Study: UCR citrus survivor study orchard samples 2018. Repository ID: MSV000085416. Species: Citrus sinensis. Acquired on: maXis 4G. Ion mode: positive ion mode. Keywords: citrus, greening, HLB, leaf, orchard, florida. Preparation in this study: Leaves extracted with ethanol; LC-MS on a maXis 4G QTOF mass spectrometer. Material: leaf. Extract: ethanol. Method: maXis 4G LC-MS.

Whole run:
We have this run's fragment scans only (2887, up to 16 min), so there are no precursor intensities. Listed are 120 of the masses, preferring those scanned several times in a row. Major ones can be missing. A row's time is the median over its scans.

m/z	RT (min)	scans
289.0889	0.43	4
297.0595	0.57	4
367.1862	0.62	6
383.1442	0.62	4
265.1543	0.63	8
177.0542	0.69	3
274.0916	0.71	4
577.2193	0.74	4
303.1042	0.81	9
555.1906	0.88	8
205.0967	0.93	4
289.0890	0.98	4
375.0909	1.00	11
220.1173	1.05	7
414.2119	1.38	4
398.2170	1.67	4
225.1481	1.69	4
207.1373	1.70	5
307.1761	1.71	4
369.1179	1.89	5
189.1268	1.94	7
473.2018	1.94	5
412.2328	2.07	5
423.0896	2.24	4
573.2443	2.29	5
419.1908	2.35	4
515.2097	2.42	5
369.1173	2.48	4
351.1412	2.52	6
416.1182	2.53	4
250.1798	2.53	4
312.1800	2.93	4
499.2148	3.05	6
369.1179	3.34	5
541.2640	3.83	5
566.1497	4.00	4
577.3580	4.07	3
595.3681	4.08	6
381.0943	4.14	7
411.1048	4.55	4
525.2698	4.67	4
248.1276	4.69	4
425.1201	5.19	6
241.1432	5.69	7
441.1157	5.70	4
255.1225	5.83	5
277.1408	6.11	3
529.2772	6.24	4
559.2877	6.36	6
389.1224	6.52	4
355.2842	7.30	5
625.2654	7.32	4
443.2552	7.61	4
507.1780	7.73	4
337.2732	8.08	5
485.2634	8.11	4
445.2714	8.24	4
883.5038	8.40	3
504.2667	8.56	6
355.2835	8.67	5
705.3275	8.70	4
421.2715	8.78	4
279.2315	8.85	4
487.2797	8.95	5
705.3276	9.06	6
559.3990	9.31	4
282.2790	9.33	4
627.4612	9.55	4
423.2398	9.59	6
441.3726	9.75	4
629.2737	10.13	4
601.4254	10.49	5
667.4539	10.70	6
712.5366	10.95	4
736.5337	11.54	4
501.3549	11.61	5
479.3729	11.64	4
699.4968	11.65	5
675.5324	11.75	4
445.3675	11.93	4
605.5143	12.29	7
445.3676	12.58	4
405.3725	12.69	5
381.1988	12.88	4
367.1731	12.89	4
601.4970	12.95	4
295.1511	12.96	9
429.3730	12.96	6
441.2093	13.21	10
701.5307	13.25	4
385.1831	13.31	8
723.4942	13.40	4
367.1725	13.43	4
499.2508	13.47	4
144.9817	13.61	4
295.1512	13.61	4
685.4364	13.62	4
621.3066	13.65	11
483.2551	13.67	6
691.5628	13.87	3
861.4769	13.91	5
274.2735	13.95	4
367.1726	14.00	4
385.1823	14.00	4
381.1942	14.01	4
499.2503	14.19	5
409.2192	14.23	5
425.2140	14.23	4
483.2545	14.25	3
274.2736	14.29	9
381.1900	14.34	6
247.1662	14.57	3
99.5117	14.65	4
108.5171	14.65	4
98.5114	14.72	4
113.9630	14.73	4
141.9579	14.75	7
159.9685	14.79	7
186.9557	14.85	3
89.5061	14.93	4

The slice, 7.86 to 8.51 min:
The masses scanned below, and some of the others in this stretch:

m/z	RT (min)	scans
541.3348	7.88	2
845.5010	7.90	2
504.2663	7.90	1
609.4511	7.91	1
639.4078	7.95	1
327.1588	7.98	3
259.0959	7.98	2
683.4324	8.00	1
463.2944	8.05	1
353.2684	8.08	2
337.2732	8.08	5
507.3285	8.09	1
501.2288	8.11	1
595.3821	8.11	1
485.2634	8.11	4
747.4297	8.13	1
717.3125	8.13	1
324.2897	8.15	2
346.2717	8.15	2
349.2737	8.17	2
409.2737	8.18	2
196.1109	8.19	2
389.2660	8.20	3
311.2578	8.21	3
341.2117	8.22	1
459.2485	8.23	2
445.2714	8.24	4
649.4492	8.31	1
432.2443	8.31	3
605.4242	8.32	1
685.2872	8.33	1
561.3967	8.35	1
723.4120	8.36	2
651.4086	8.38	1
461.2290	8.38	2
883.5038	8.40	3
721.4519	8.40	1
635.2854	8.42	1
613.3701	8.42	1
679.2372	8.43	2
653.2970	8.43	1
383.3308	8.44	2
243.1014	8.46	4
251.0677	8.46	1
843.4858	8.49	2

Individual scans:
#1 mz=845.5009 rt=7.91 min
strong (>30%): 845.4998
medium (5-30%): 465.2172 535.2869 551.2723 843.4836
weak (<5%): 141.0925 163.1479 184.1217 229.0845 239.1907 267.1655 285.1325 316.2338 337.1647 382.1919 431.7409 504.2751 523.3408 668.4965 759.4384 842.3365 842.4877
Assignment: By mass alone: 163.1479 C12H19+. No formula scored well. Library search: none.

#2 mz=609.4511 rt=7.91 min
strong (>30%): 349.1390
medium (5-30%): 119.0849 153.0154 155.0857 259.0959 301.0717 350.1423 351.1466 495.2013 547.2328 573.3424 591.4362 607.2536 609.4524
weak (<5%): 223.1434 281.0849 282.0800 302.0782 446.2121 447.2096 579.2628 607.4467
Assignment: By mass alone: 155.0857 C12H11+, 119.0849 C9H11+. No formula scored well. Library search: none.

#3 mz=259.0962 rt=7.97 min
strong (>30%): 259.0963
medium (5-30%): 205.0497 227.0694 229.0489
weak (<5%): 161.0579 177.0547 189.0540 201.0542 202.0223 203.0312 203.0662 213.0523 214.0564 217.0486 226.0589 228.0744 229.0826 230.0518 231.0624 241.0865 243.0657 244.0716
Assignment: Ion formula C15H15O4+; adduct and structure open. Confidence 1.00. Likely class: Coumarins and derivatives.
Peaks:
  m/z 161.0579 C10H9O2+ loss of C5H6O2
  m/z 177.0547 C10H9O3+ loss of C5H6O
  m/z 189.0540 C11H9O3+ loss of C4H6O
  m/z 201.0542 C12H9O3+ loss of C3H6O
  m/z 205.0497 C11H9O4+ loss of C4H6
  m/z 213.0523 C13H9O3+ loss of C2H6O
  m/z 217.0486 C12H9O4+ loss of C3H6
  m/z 227.0694 C14H11O3+ loss of CH4O
  m/z 229.0489 C13H9O4+ loss of C2H6
  m/z 231.0624 C13H11O4+ loss of C2H4
  m/z 244.0716 C14H12O4+•
  m/z 259.0963 C15H15O4+ precursor

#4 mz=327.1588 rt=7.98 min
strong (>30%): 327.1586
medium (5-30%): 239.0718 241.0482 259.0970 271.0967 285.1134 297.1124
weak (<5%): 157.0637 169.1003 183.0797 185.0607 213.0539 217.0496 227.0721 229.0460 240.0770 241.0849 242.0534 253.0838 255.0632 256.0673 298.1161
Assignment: Likely formula C20H22O4 ([M+H]+, ion C20H23O4+). Confidence 0.96.
Structure candidates for C20H22O4 [M+H]+, most likely first:
  29% Dentatin, C=CC(C)(C)c1c2c(c(OC)c3ccc(=O)oc13)C=CC(C)(C)O2
  17% C=CC(C)(C)c1c(OC)c2c(c3ccc(=O)oc13)OC(C)(C)C=C2
  54% something else
Peaks:
  m/z 157.0637 C11H9O+
  m/z 169.1003 C13H13+
  m/z 183.0797 C13H11O+
  m/z 213.0539 C13H9O3+
  m/z 217.0496 C12H9O4+
  m/z 241.0482 C14H9O4+ loss of C6H14
  m/z 241.0849 C15H13O3+ loss of C5H10O
  m/z 253.0838 C16H13O3+ loss of C4H10O
  m/z 255.0632 C15H11O4+ loss of C5H12
  m/z 271.0967 C16H15O4+ loss of C4H8
  m/z 297.1124 C18H17O4+ loss of C2H6
  m/z 327.1586 C20H23O4+ precursor

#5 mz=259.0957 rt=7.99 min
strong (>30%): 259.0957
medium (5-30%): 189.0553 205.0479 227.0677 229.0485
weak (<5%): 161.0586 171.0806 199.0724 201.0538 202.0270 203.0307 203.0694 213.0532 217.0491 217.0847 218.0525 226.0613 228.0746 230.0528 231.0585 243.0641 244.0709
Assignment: Ion formula C15H15O4+; adduct and structure open. Confidence 1.00. Likely class: Coumarins and derivatives.
Peaks:
  m/z 171.0806 C12H11O+ loss of C3H4O3
  m/z 201.0538 C12H9O3+ loss of C3H6O
  m/z 203.0694 C12H11O3+ loss of C3H4O
  m/z 205.0479 C11H9O4+ loss of C4H6
  m/z 213.0532 C13H9O3+ loss of C2H6O
  m/z 217.0491 C12H9O4+ loss of C3H6
  m/z 217.0847 C13H13O3+ loss of C2H2O
  m/z 227.0677 C14H11O3+ loss of CH4O
  m/z 229.0485 C13H9O4+ loss of C2H6
  m/z 243.0641 C14H11O4+ loss of CH4
  m/z 244.0709 C14H12O4+•
  m/z 259.0957 C15H15O4+ precursor

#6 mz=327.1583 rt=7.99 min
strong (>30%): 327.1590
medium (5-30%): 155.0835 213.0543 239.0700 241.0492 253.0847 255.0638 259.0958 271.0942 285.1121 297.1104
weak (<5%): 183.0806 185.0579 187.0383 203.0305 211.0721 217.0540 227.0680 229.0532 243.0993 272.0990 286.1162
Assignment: Likely formula C20H22O4 ([M+H]+, ion C20H23O4+). Confidence 0.98.
Structure candidates for C20H22O4 [M+H]+, most likely first:
  29% Dentatin, C=CC(C)(C)c1c2c(c(OC)c3ccc(=O)oc13)C=CC(C)(C)O2
  17% C=CC(C)(C)c1c(OC)c2c(c3ccc(=O)oc13)OC(C)(C)C=C2
  54% something else
Peaks:
  m/z 183.0806 C13H11O+
  m/z 185.0579 C12H9O2+
  m/z 187.0383 C11H7O3+
  m/z 213.0543 C13H9O3+
  m/z 227.0680 C14H11O3+
  m/z 239.0700 C15H11O3+ loss of C5H12O
  m/z 241.0492 C14H9O4+ loss of C6H14
  m/z 243.0993 C15H15O3+ loss of C5H8O
  m/z 253.0847 C16H13O3+ loss of C4H10O
  m/z 255.0638 C15H11O4+ loss of C5H12
  m/z 259.0958 C15H15O4+ loss of C5H8
  m/z 271.0942 C16H15O4+ loss of C4H8
  m/z 285.1121 C17H17O4+ loss of C3H6
  m/z 297.1104 C18H17O4+ loss of C2H6
  m/z 327.1590 C20H23O4+ precursor

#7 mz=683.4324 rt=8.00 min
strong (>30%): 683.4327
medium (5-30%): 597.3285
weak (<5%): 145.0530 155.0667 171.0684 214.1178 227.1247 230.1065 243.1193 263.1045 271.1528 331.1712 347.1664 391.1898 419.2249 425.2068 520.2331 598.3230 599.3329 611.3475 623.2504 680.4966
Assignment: Ion formula C37H63O11+; adduct and structure open. A better scan would help confirm this.

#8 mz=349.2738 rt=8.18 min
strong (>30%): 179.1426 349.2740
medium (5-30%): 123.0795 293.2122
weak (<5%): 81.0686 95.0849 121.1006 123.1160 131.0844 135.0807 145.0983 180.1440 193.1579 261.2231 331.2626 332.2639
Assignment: Ion formula C22H37O3+; adduct and structure open. Confidence 1.00.
Peaks:
  m/z 123.0795 C8H11O+
  m/z 179.1426 C12H19O+
  m/z 331.2626 C22H35O2+ loss of H2O
  m/z 349.2740 C22H37O3+ precursor

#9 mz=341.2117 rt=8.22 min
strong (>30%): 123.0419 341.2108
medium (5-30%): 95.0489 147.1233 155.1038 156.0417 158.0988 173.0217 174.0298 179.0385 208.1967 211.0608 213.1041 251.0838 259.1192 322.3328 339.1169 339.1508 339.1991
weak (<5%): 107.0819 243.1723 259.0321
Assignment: Ion formula probably C22H29O3+. A better scan would help confirm this.

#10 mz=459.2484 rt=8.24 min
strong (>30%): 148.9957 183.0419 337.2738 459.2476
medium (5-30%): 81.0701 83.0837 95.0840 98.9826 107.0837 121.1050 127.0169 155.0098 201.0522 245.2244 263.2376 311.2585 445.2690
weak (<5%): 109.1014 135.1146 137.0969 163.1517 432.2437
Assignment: Ion formula probably C21H41NaO7P+. A better scan would help confirm this. Confidence 0.64.
Structure candidates for C21H41O7P [M+Na]+, most likely first:
  7% CCCCCCC=CCCCCCCCC(=O)OCC(O)COP(=O)(O)OCC (in silico)
  3% CCCCCCC=CCCCCCCCC(=O)OCC(O)COP(=O)(OC)OC (in silico)
  90% something else
Peaks:
  m/z 81.0701 C6H9+
  m/z 95.0840 C7H11+
  m/z 109.1014 C8H13+
  m/z 148.9957 C2H7NaO4P+
  m/z 245.2244 C18H29+
  m/z 311.2585 C19H35O3+
  m/z 459.2476 C21H41NaO7P+ precursor

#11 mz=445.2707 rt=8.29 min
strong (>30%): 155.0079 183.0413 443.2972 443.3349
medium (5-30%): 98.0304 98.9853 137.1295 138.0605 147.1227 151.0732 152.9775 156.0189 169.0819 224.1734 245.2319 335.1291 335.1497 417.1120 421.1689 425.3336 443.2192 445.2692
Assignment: By mass alone: 147.1227 C5H15N4O+. No formula scored well. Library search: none.

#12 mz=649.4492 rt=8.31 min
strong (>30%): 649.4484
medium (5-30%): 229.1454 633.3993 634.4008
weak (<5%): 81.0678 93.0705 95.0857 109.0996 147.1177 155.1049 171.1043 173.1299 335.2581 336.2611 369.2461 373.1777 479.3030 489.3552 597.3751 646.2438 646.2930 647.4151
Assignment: Ion formula probably C32H66NaO11+. Another ion of the same compound would help confirm this.

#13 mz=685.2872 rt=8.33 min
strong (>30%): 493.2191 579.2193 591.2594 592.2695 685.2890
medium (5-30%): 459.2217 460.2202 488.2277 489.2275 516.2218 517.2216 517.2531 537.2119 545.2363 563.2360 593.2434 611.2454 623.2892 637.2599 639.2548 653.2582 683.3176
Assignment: Losses from the precursor: CH4O to 653.2582. No formula scored well. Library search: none.

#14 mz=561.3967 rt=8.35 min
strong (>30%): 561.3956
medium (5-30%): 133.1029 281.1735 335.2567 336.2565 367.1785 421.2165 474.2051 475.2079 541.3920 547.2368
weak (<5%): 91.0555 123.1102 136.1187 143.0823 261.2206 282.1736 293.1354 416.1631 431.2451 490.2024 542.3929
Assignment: No formula scored well. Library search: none.

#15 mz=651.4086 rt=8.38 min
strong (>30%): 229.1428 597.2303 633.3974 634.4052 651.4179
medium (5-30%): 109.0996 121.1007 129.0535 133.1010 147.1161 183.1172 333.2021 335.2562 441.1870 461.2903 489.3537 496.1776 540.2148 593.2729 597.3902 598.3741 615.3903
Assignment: Losses from the precursor: H2O to 633.3974, C6H10O5 to 489.3537. By mass alone: 147.1161 C11H15+, 133.1010 C10H13+, 121.1007 C9H13+. No formula scored well. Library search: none.

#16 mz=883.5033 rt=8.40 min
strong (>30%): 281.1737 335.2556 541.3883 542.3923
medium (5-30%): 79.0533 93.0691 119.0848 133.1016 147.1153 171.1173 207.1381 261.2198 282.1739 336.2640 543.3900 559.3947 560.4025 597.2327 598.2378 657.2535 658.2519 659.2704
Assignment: Likely formula C46H74O16 ([M+H]+, ion C46H75O16+). Confidence 0.81.
Peaks:
  m/z 79.0533 C6H7+
  m/z 93.0691 C7H9+
  m/z 119.0848 C9H11+
  m/z 147.1153 C11H15+
  m/z 207.1381 C13H19O2+
  m/z 261.2198 C18H29O+
  m/z 281.1737 C16H25O4+
  m/z 335.2556 C21H35O3+
  m/z 336.2640 C21H36O3+•
  m/z 559.3947 C34H55O6+
  m/z 597.2327 C25H41O16+

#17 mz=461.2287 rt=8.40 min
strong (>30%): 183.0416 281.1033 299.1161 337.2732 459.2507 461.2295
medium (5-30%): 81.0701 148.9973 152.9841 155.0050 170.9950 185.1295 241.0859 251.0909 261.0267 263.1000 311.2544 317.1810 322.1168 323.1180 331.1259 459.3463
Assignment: By mass alone: 81.0701 C6H9+. No formula scored well. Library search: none.

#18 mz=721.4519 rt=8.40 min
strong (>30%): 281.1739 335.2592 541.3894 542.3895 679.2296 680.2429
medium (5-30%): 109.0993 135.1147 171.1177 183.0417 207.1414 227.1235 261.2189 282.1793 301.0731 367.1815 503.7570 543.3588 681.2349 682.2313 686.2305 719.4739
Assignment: Losses from the precursor: C6H12O6 to 541.3894. No formula scored well. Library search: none.

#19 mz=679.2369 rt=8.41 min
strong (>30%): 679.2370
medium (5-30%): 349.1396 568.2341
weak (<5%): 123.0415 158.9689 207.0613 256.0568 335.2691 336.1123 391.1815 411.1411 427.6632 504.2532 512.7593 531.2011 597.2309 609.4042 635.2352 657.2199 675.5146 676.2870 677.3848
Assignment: Ion formula probably C35H36N4NaO9+. Another ion of the same compound would help confirm this. Confidence 0.82.
Peaks:
  m/z 123.0415 C5H8NaO2+
  m/z 256.0568 C12H11NNaO4+
  m/z 336.1123 C22H14N3O+
  m/z 504.2532 C34H34NO3+
  m/z 679.2370 C35H36N4NaO9+ precursor

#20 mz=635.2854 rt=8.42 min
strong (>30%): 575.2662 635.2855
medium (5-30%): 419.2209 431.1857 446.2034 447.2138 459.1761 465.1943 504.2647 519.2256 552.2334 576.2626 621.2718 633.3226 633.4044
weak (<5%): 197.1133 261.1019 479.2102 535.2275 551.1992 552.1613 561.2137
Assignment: Ion formula probably C37H39N4O6+. Another ion of the same compound would help confirm this. Confidence 0.76.
Peaks:
  m/z 197.1133 C6H17N2O5+
  m/z 261.1019 C17H13N2O+
  m/z 446.2034 C26H28N3O4+
  m/z 479.2102 C34H27N2O+
  m/z 504.2647 C33H34N3O2+
  m/z 519.2256 C33H31N2O4+
  m/z 535.2275 C32H31N4O4+
  m/z 551.1992 C32H29N3O6+•
  m/z 552.2334 C34H34NO6+ loss of C3H5N3
  m/z 561.2137 C33H29N4O5+ loss of C4H10O
  m/z 576.2626 C36H36N2O5+•
  m/z 635.2855 C37H39N4O6+ precursor

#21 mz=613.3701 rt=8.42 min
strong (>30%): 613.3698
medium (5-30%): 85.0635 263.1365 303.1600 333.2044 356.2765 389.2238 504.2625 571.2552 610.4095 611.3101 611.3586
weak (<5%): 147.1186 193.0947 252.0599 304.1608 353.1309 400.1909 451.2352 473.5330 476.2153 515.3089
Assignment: Ion formula C34H54NaO8+; adduct and structure open. A better scan would help confirm this.

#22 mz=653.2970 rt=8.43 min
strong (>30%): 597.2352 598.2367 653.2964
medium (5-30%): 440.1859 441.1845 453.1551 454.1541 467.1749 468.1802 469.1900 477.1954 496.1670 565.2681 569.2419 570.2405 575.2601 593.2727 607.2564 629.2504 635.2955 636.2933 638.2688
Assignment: Likely formula C37H40N4O7 ([M+H]+, ion C37H41N4O7+). Confidence 0.74.
Peaks:
  m/z 441.1845 C32H25O2+
  m/z 453.1551 C26H21N4O4+
  m/z 468.1802 C29H26NO5+
  m/z 477.1954 C34H25N2O+
  m/z 565.2681 C35H37N2O5+ loss of C2H4N2O2
  m/z 570.2405 C32H34N4O6+•
  m/z 575.2601 C35H35N4O4+ loss of C2H6O3
  m/z 593.2727 C35H37N4O5+ loss of C2H4O2
  m/z 597.2352 C33H33N4O7+ loss of C4H8
  m/z 638.2688 C36H38N4O7+•
  m/z 653.2964 C37H41N4O7+ precursor

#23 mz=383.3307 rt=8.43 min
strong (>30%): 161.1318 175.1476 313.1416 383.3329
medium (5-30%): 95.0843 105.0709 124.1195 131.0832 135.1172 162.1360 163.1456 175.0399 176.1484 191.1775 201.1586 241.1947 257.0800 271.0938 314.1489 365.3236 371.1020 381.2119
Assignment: By mass alone: 161.1318 C12H17+, 95.0843 C7H11+. No formula scored well. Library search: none.

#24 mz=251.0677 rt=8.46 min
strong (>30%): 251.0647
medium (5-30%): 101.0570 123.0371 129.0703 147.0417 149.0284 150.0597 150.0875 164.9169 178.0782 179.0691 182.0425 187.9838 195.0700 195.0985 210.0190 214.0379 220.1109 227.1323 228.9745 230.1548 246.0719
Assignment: Ion formula probably C14H12NaO3+. A better scan would help confirm this. Some main peaks are unassigned, so the spectrum may be mixed.

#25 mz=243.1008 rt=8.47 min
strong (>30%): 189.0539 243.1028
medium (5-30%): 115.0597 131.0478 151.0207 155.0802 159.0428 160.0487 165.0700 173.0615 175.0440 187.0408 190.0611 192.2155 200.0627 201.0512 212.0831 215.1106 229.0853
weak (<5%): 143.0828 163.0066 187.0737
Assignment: Tentative formulas, best first: C15H15O3+ 0.95. Assuming C15H15O3+: assigned product ions: 229.0853 C14H13O3+, 189.0539 C11H9O3+, 187.0737 C12H11O2+, 165.0700 C13H9+, 159.0428 C10H7O2+, 131.0478 C9H7O+. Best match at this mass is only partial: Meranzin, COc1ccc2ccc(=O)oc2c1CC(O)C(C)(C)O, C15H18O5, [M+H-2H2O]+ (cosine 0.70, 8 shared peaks).

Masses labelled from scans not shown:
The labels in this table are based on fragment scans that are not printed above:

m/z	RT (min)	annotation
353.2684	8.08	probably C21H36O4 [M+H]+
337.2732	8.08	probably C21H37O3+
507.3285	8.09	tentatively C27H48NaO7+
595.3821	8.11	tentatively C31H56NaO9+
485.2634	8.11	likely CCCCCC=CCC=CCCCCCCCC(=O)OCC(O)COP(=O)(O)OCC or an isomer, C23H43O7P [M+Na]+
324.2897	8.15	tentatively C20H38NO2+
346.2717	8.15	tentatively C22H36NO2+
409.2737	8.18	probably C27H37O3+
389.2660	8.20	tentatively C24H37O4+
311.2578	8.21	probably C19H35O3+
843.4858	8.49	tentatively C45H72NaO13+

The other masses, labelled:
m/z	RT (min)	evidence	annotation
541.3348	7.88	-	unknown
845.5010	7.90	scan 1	unknown
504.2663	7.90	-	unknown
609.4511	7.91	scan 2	unknown
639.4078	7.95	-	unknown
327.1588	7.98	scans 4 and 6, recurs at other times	probably C20H22O4 [M+H]+ (perhaps background, or a peak's tail)
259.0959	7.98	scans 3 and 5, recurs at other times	C15H15O4+ (perhaps background, or a peak's tail)
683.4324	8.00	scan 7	probably C37H63O11+
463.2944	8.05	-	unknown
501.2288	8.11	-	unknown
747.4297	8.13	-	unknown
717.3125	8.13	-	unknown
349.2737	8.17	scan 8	C22H37O3+
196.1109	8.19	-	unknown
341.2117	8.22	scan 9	tentatively C22H29O3+
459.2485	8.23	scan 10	tentatively C21H41NaO7P+
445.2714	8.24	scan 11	unknown
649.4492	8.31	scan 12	tentatively C32H66NaO11+
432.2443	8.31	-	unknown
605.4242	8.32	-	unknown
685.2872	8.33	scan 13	unknown
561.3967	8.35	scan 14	unknown
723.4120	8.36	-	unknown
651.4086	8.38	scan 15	unknown
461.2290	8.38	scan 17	unknown
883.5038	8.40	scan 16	probably C46H74O16 [M+H]+
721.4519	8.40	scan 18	unknown
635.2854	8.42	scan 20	tentatively C37H39N4O6+
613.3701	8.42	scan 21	probably C34H54NaO8+
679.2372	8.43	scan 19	tentatively C35H36N4NaO9+
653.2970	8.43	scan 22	probably C37H40N4O7 [M+H]+
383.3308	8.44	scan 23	unknown
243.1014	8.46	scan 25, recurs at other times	unknown (perhaps background, or a peak's tail)
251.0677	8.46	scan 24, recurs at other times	tentatively C14H12NaO3+ (the spectrum may be mixed) (perhaps background, or a peak's tail)